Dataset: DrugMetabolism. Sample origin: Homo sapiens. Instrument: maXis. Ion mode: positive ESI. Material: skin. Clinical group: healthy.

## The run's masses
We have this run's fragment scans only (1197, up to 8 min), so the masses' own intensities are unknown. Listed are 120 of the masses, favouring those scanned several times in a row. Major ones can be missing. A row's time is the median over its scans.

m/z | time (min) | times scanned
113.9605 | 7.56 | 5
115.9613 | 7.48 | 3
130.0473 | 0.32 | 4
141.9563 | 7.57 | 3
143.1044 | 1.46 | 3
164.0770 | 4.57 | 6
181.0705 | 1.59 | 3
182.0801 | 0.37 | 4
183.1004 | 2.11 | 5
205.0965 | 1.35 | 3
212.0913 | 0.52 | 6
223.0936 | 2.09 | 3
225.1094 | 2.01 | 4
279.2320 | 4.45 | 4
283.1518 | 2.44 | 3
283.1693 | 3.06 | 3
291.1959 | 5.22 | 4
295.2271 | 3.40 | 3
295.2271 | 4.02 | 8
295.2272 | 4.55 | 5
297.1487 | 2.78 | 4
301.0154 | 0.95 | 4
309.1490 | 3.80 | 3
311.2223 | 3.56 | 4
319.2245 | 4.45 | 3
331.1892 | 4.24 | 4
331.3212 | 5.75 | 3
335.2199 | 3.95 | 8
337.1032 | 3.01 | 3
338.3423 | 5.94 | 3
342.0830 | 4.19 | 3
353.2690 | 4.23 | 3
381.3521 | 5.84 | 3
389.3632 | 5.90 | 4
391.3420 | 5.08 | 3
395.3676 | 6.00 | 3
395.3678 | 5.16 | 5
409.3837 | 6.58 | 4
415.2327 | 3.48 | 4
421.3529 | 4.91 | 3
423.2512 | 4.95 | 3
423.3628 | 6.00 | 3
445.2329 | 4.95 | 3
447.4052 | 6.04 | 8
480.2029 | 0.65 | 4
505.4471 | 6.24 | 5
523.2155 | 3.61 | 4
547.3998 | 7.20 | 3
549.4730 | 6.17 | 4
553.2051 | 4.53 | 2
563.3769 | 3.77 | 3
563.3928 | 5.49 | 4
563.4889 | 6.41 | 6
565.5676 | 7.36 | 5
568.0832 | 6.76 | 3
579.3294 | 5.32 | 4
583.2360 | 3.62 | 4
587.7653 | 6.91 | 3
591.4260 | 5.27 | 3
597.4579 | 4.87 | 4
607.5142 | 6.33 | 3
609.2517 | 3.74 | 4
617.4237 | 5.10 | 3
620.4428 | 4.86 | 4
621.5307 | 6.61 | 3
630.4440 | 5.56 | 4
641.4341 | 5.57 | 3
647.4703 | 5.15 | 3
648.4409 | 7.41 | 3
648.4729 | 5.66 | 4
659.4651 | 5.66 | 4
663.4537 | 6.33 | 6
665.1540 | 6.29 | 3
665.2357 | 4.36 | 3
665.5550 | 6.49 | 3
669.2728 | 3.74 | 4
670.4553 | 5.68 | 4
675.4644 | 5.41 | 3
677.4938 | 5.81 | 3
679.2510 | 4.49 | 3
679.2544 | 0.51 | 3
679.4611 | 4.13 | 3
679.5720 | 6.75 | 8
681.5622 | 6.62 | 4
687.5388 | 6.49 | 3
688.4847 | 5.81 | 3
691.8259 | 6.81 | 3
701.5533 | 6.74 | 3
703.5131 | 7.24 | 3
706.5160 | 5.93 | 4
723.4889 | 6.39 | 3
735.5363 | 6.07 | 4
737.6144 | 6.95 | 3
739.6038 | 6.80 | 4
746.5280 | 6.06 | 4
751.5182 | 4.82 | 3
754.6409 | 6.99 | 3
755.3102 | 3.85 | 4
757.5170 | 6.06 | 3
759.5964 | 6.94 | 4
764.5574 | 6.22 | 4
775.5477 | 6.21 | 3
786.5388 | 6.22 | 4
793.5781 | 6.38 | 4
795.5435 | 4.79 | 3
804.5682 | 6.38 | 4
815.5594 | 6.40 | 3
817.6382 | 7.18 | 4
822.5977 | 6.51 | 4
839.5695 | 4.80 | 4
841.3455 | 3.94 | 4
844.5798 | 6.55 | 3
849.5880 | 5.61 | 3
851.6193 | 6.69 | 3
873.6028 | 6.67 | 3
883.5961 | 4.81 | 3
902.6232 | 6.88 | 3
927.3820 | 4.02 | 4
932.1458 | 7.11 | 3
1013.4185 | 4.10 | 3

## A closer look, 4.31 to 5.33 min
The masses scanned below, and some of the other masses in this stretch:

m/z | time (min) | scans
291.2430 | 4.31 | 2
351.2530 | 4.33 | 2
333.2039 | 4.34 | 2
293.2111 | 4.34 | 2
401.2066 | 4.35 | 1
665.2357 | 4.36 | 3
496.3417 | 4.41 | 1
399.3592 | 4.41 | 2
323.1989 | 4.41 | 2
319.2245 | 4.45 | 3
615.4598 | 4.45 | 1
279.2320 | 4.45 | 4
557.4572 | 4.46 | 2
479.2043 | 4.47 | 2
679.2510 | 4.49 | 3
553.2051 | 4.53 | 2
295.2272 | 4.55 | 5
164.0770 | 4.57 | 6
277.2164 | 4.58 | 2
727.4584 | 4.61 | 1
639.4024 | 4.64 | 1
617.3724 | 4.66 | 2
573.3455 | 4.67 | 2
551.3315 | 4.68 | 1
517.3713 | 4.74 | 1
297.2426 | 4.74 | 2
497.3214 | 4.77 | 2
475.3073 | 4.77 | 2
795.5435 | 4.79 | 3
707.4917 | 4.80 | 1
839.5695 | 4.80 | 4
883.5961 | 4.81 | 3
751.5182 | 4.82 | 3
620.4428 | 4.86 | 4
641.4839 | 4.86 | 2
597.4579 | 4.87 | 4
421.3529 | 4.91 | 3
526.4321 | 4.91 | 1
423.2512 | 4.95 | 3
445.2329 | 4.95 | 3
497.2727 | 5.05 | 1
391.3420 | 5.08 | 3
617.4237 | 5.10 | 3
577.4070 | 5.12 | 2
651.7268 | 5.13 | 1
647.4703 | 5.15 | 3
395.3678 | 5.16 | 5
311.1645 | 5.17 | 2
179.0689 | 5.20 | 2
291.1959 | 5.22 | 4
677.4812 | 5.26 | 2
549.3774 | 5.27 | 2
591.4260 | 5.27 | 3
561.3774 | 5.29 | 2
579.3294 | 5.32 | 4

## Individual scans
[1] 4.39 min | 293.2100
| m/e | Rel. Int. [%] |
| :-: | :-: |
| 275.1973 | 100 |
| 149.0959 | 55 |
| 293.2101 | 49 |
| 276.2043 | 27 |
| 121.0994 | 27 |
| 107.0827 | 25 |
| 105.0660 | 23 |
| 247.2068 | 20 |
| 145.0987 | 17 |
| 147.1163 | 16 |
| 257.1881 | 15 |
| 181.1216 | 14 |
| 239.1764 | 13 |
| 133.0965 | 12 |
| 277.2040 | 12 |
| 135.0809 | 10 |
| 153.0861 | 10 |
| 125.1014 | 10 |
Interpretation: Composition C18H29O3+; not identified further. Confidence 0.98.
Peaks:
293.2101 C18H29O3+ precursor
275.1973 C18H27O2+
257.1881 C18H25O+
247.2068 C17H27O+
239.1764 C18H23+
181.1216 C11H17O2+
149.0959 C10H13O+
147.1163 C11H15+
135.0809 C9H11O+
121.0994 C9H13+

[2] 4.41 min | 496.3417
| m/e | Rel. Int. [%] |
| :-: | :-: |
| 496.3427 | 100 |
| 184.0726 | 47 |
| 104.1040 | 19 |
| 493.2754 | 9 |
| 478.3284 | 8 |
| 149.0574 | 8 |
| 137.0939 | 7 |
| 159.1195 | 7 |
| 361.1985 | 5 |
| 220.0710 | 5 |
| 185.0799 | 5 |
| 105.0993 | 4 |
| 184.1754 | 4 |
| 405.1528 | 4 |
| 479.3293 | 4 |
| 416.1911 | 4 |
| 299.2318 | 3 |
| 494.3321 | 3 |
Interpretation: Composition C24H51NO7P+; not identified further. Confidence 0.95. Likely class: Glycerophospholipids.
Peaks:
496.3427 C24H51NO7P+ precursor
478.3284 C24H49NO6P+
220.0710 C8H15NO4P+
185.0799 C9H13O4+
184.0726 C5H15NO4P+
149.0574 C9H9O2+
137.0939 C9H13O+

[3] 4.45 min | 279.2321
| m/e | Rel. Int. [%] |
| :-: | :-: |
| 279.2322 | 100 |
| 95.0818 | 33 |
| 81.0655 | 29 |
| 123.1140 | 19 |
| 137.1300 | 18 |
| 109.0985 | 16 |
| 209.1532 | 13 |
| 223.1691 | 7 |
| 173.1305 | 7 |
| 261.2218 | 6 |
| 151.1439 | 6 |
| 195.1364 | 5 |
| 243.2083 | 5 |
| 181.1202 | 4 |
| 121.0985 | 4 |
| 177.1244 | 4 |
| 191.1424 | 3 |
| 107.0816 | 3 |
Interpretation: Composition C18H31O2+; not identified further. This scan alone may not settle the call. Some main peaks are unassigned, so the spectrum may be mixed.

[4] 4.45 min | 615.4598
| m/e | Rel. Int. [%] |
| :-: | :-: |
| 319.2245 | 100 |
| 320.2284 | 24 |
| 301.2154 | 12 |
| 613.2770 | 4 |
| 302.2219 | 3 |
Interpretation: Composition C36H64NaO6+; not identified further. Confidence 0.96. Likely class: Fatty Acyls.

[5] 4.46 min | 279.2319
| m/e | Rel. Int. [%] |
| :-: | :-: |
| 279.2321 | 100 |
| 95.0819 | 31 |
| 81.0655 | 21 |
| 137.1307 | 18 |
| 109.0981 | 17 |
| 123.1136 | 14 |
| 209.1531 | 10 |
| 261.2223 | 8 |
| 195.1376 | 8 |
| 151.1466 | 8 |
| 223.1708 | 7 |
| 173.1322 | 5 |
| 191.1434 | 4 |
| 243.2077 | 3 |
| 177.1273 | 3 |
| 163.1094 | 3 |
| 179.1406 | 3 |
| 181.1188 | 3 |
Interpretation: Composition C18H31O2+; not identified further. This scan alone may not settle the call.

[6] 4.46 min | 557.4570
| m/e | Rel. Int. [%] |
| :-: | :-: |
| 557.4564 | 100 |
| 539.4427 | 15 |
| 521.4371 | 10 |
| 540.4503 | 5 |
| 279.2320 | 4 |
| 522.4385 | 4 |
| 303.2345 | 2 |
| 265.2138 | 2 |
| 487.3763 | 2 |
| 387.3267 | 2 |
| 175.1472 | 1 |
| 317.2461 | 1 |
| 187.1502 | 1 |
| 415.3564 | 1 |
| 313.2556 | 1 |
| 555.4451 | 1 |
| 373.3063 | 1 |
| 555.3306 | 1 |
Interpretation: Composition C36H61O4+; not identified further. Confidence 0.98. Likely class: Fatty Acyls.
Peaks:
557.4564 C36H61O4+ precursor
539.4427 C36H59O3+
521.4371 C36H57O2+
487.3763 C31H51O4+
415.3564 C28H47O2+
387.3267 C26H43O2+
373.3063 C25H41O2+
317.2461 C21H33O2+
279.2320 C18H31O2+
265.2138 C17H29O2+
175.1472 C13H19+

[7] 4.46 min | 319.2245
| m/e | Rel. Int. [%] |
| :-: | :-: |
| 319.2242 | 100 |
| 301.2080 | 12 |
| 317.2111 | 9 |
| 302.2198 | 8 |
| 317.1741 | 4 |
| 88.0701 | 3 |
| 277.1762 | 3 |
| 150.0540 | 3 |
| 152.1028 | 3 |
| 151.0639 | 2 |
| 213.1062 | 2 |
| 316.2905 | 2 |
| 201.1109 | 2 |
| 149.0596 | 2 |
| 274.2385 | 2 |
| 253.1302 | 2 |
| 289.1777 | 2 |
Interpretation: Ion formula probably C20H31O3+. This scan alone may not settle the call.

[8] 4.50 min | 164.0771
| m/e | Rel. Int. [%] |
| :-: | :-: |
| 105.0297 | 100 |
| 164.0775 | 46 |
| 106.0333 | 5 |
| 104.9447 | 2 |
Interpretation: Ion formula probably C3H10N5O3+. Confidence 0.51.
Peaks:
164.0775 C3H10N5O3+ precursor
105.0297 C2H5N2O3+

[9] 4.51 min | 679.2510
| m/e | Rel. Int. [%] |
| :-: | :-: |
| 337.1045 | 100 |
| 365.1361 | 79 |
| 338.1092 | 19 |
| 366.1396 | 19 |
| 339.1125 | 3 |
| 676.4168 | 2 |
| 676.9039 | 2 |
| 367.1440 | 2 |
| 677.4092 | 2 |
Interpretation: Ion formula probably C38H40NaO10+. Another ion of the same compound would help confirm this. Confidence 0.57.

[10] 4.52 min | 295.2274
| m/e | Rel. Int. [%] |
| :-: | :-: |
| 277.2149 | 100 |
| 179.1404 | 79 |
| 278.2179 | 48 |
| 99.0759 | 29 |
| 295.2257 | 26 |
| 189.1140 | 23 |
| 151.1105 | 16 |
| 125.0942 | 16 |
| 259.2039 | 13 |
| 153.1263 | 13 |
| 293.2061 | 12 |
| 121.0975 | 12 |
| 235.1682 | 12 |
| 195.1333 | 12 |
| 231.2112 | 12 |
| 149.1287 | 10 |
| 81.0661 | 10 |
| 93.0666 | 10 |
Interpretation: Composition C18H31O3+; not identified further. This scan alone may not settle the call. Confidence 0.97.
Peaks:
295.2257 C18H31O3+ precursor
277.2149 C18H29O2+
259.2039 C18H27O+
235.1682 C15H23O2+
231.2112 C17H27+
179.1404 C12H19O+
153.1263 C10H17O+
151.1105 C10H15O+
125.0942 C8H13O+

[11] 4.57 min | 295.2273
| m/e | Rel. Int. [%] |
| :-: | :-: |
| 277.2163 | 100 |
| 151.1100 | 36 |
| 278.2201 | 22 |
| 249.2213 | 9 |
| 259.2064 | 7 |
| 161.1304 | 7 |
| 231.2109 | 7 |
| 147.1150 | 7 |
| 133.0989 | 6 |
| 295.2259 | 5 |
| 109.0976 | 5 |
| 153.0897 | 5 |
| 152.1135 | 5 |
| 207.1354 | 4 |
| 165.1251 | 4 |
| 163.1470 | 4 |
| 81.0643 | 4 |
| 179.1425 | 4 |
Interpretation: A weak lead: FA 18:3;O, C18H30O3, [M+H]+. Confidence 0.60.
Peaks:
295.2259 C18H31O3+ precursor
277.2163 C18H29O2+
259.2064 C18H27O+
249.2213 C17H29O+
231.2109 C17H27+
207.1354 C13H19O2+
165.1251 C11H17O+
163.1470 C12H19+
161.1304 C12H17+
153.0897 C9H13O2+
151.1100 C10H15O+
147.1150 C11H15+
133.0989 C10H13+

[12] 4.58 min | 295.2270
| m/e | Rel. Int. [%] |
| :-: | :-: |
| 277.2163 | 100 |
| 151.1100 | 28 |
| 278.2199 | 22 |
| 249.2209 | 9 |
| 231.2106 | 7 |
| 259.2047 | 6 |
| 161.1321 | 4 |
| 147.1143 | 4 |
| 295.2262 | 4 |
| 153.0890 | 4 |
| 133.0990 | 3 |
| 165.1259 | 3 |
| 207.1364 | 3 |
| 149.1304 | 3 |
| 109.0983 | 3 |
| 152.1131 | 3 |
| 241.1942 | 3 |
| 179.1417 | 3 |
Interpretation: A weak lead: FA 18:3;O, C18H30O3, [M+H]+. Confidence 0.60.
Peaks:
295.2262 C18H31O3+ precursor
277.2163 C18H29O2+
259.2047 C18H27O+
249.2209 C17H29O+
231.2106 C17H27+
161.1321 C12H17+
151.1100 C10H15O+

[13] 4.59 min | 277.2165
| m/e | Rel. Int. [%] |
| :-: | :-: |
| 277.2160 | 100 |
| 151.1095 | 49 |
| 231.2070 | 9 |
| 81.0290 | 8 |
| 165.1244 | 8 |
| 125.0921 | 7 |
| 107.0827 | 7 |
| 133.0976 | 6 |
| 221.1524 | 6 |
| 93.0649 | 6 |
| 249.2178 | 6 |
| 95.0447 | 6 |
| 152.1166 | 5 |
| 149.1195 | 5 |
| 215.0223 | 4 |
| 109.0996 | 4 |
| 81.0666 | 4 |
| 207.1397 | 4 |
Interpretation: Comes out with scan 11, and the two masses fit one molecule, C18H30O3, as [M+H]+ there and [M+H-H2O]+ here. The ion is then C18H29O2+.

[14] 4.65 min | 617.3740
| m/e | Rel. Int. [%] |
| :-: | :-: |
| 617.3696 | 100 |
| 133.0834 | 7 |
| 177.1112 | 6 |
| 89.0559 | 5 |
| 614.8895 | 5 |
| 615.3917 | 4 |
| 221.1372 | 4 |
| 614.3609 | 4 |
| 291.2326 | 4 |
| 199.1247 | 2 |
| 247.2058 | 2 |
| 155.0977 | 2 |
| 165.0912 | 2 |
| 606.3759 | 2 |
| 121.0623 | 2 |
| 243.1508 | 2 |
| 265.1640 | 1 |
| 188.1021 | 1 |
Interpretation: Ion formula probably C28H57O14+. This scan alone may not settle the call.

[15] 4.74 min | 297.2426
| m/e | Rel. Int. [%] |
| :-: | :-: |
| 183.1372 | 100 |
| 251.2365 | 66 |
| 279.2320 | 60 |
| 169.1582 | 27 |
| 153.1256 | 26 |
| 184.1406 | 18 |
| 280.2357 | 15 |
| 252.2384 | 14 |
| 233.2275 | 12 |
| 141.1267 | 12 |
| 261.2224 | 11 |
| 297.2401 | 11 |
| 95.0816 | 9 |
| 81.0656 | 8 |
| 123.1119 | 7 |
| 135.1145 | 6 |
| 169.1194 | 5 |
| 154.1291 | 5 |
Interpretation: Likely formula C18H32O3 ([M+H]+, ion C18H33O3+). Confidence 0.85.
Peaks:
297.2401 C18H33O3+ precursor
279.2320 C18H31O2+
261.2224 C18H29O+
251.2365 C17H31O+
233.2275 C17H29+
183.1372 C11H19O2+
169.1582 C11H21O+
153.1256 C10H17O+
141.1267 C9H17O+

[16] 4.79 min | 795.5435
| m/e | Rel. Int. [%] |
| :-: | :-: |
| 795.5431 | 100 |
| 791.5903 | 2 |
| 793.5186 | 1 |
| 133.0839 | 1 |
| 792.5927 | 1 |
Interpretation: Ion formula probably C39H80NaO14+. Another ion of the same compound would help confirm this.

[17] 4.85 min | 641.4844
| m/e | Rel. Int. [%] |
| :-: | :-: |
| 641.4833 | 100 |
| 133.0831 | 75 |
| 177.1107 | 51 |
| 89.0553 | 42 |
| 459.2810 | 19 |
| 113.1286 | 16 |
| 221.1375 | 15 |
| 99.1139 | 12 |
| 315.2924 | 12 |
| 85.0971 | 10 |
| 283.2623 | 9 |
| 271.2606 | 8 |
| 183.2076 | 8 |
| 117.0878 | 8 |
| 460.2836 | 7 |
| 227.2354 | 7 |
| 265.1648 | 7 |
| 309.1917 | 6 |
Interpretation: Ion formula probably C33H69O11+. This scan alone may not settle the call.

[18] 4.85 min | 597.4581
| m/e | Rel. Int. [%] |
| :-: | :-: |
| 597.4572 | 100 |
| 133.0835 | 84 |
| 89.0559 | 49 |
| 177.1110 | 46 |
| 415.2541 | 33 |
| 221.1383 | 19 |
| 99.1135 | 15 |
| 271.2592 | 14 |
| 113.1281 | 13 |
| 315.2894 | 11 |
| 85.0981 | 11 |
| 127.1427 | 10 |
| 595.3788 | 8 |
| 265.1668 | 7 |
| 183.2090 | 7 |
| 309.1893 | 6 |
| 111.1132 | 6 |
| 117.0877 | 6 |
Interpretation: Likely formula C31H64O10 ([M+H]+, ion C31H65O10+).

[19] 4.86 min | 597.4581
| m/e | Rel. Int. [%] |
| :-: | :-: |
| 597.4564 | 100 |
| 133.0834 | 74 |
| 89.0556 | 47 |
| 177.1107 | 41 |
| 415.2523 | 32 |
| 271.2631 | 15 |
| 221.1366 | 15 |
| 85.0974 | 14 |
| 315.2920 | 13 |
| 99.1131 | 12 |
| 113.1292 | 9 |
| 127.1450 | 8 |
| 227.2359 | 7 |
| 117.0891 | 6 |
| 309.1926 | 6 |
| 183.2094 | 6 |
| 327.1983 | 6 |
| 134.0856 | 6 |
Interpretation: Likely formula C31H64O10 ([M+H]+, ion C31H65O10+).

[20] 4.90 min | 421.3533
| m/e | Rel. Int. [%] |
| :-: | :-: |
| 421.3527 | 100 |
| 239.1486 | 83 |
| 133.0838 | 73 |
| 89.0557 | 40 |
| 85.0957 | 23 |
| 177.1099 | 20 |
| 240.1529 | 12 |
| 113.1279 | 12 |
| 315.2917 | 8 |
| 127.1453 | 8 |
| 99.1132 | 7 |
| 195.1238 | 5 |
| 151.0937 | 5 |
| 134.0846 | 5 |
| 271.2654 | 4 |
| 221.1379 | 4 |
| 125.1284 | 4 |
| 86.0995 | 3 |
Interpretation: Likely formula C23H48O6 ([M+H]+, ion C23H49O6+). This scan alone may not settle the call. Confidence 0.88.
Structure candidates for C23H48O6 [M+H]+, most likely first:
2-[2-[2-[2-(2-tridecoxyethoxy)ethoxy]ethoxy]ethoxy]ethanol, CCCCCCCCCCCCCOCCOCCOCCOCCOCCO, p=0.32
CCCCCCCC(CCCCC)OCCOCCOCCOCCOCCO, p=0.04
CCCCCCCCC(CCCC)OCCOCCOCCOCCOCCO, p=0.04
other, p=0.60
Peaks:
421.3527 C23H49O6+ precursor
239.1486 C10H23O6+
195.1238 C8H19O5+

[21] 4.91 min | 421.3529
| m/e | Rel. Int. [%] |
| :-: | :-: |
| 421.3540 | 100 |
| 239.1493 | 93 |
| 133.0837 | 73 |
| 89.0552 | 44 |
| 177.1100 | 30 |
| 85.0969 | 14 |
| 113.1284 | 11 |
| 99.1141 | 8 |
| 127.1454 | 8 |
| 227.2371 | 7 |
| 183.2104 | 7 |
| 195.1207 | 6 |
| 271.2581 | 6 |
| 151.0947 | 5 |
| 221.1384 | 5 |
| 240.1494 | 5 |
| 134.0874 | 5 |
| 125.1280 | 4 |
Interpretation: Likely formula C23H48O6 ([M+H]+, ion C23H49O6+). Confidence 0.97.
Structure candidates for C23H48O6 [M+H]+, most likely first:
2-[2-[2-[2-(2-tridecoxyethoxy)ethoxy]ethoxy]ethoxy]ethanol, CCCCCCCCCCCCCOCCOCCOCCOCCOCCO, p=0.46
CC(C)CC(C)CC(C)CC(C)COCCOCCOCCOCCOCCO, p=0.04
CC(C)CC(C)CCCC(C)CCOCCOCCOCCOCCOCCO, p=0.03
other, p=0.47
Peaks:
421.3540 C23H49O6+ precursor
239.1493 C10H23O6+
227.2371 C15H31O+
195.1207 C8H19O5+
183.2104 C13H27+
151.0947 C6H15O4+

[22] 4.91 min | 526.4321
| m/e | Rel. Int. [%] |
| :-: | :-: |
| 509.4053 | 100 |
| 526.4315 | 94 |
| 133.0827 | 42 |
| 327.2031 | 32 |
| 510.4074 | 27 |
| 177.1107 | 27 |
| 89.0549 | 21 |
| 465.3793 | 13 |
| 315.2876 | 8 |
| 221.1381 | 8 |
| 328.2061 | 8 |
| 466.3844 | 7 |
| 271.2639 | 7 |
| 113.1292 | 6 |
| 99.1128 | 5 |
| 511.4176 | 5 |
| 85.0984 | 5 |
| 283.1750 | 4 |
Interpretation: Likely formula C27H56O8 ([M+NH4]+, ion C27H60NO8+). Confidence 0.91. Likely class: Organooxygen compounds.
Structure candidates for C27H56O8 [M+NH4]+, most likely first:
CCCCCCCCCCCCCOCCOCCOCCOCCOCCOCCOCCO, p=0.23
CC(C)CCCCCCCCCCOCCOCCOCCOCCOCCOCCOCCO, p=0.16
other, p=0.61
Peaks:
526.4315 C27H60NO8+ precursor
509.4053 C27H57O8+
465.3793 C25H53O7+
327.2031 C14H31O8+
283.1750 C12H27O7+
271.2639 C17H35O2+

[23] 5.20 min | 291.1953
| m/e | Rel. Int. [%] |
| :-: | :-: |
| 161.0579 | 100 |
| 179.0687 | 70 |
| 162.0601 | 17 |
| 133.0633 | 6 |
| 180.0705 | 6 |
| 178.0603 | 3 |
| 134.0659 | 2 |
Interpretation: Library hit: Octinoxate; C18H26O3; [M+H]+; CCCCC(CC)COC(=O)C=Cc1ccc(OC)cc1.
Peaks:
179.0687 C10H11O3+ from *OC(=O)C=Cc1ccc(OC)cc1
161.0579 C10H9O2+ from *C(=O)C=Cc1ccc(OC)cc1
133.0633 C9H9O+ from *C=Cc1ccc(OC)cc1

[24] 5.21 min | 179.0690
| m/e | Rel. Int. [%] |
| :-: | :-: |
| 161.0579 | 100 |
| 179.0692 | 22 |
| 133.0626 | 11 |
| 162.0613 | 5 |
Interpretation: Composition C10H11O3+; not identified further. Confidence 1.00. Likely class: Cinnamic acids and derivatives. Possibly formed in the source.
Peaks:
179.0692 C10H11O3+ precursor
161.0579 C10H9O2+
133.0626 C9H9O+

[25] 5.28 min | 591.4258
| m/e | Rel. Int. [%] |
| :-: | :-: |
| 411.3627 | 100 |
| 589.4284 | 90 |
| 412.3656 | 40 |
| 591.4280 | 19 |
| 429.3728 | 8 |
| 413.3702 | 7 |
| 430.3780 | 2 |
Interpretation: Likely formula C35H58O7 ([M+H]+, ion C35H59O7+). Confidence 0.94.
Structure candidates for C35H58O7 [M+H]+, most likely first:
CCC(CCC(C)C1CCC2C3C(=O)C=C4CC(OC5OC(CO)C(O)C(O)C5O)CCC4(C)C3CCC12C)C(C)C, p=0.47
other, p=0.53
Peaks:
591.4280 C35H59O7+ precursor
429.3728 C29H49O2+
411.3627 C29H47O+

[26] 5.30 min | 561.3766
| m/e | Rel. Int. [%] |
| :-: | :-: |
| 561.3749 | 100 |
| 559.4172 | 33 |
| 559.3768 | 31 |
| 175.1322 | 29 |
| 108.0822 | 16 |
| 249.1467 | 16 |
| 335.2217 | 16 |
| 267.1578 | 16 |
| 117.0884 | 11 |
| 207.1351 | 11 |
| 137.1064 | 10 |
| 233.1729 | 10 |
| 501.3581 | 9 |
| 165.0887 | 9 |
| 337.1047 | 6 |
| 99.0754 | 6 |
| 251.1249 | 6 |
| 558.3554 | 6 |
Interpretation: Ion formula probably C28H58KO8+. Another ion of the same compound would help confirm this.

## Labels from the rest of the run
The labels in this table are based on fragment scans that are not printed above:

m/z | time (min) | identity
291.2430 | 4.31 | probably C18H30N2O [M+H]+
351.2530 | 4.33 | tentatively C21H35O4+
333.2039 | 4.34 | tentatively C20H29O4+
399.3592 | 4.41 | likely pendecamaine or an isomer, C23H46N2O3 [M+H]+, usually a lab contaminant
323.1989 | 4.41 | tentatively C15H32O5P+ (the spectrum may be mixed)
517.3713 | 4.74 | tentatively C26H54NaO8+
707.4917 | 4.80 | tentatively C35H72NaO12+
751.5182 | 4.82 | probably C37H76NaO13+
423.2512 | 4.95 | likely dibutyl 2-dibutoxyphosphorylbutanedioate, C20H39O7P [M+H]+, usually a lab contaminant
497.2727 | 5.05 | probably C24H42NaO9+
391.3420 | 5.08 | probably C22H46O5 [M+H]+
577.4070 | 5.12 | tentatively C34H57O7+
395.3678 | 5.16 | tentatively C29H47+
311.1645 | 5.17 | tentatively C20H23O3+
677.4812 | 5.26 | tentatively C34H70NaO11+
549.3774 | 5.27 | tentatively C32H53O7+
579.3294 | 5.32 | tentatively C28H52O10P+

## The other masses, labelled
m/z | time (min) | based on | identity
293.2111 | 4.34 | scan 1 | C18H29O3+
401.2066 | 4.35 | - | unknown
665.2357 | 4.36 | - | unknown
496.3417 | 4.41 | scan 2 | C24H51NO7P+
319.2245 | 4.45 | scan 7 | tentatively C20H31O3+
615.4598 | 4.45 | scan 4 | C36H64NaO6+
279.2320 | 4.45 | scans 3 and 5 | probably C18H31O2+ (the spectrum may be mixed)
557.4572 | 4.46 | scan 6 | C36H61O4+
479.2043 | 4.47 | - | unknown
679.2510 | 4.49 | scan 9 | tentatively C38H40NaO10+
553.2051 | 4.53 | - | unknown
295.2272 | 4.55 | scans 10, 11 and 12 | tentatively FA 18:3;O, C18H30O3 [M+H]+
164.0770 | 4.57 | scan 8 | tentatively C3H10N5O3+
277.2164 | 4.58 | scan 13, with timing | probably [M+H-H2O]+ of the molecule that gives 295.2272 (tentatively FA 18:3;O)
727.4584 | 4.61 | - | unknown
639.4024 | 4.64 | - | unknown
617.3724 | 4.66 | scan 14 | tentatively C28H57O14+, in a PEG-type series, so probably a contaminant
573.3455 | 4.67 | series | likely a PEG-type polymer or detergent, in a series with steps of C2H4O
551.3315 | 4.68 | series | likely a PEG-type polymer or detergent, in a series with steps of C2H4O
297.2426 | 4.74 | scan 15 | probably C18H32O3 [M+H]+
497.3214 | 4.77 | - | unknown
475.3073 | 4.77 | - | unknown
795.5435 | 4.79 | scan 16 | tentatively C39H80NaO14+
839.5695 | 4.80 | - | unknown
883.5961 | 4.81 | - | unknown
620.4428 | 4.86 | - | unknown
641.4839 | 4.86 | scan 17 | tentatively C33H69O11+
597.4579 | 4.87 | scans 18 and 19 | probably C31H64O10 [M+H]+
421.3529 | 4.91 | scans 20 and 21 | probably C23H48O6 [M+H]+
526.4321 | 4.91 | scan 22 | probably C27H56O8 [M+NH4]+
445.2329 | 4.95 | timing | probably [M+Na]+ of the molecule that gives 423.2512 (likely dibutyl 2-dibutoxyphosphorylbutanedioate), usually a lab contaminant
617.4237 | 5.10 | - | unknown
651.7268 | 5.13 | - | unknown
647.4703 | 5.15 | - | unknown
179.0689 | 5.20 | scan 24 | C10H11O3+
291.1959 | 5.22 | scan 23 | putatively Octinoxate, C18H26O3 [M+H]+, usually a lab contaminant
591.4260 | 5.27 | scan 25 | probably C35H58O7 [M+H]+
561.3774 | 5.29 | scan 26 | tentatively C28H58KO8+

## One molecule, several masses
- At 4.55 min, 2 masses probably come from one molecule, tentatively FA 18:3;O (C18H30O3): 295.2272 [M+H]+ and 277.2164 [M+H-H2O]+.
- At 4.95 min, 2 masses probably come from one molecule, likely dibutyl 2-dibutoxyphosphorylbutanedioate (C20H39O7P), usually a lab contaminant: 423.2512 [M+H]+ and 445.2329 [M+Na]+.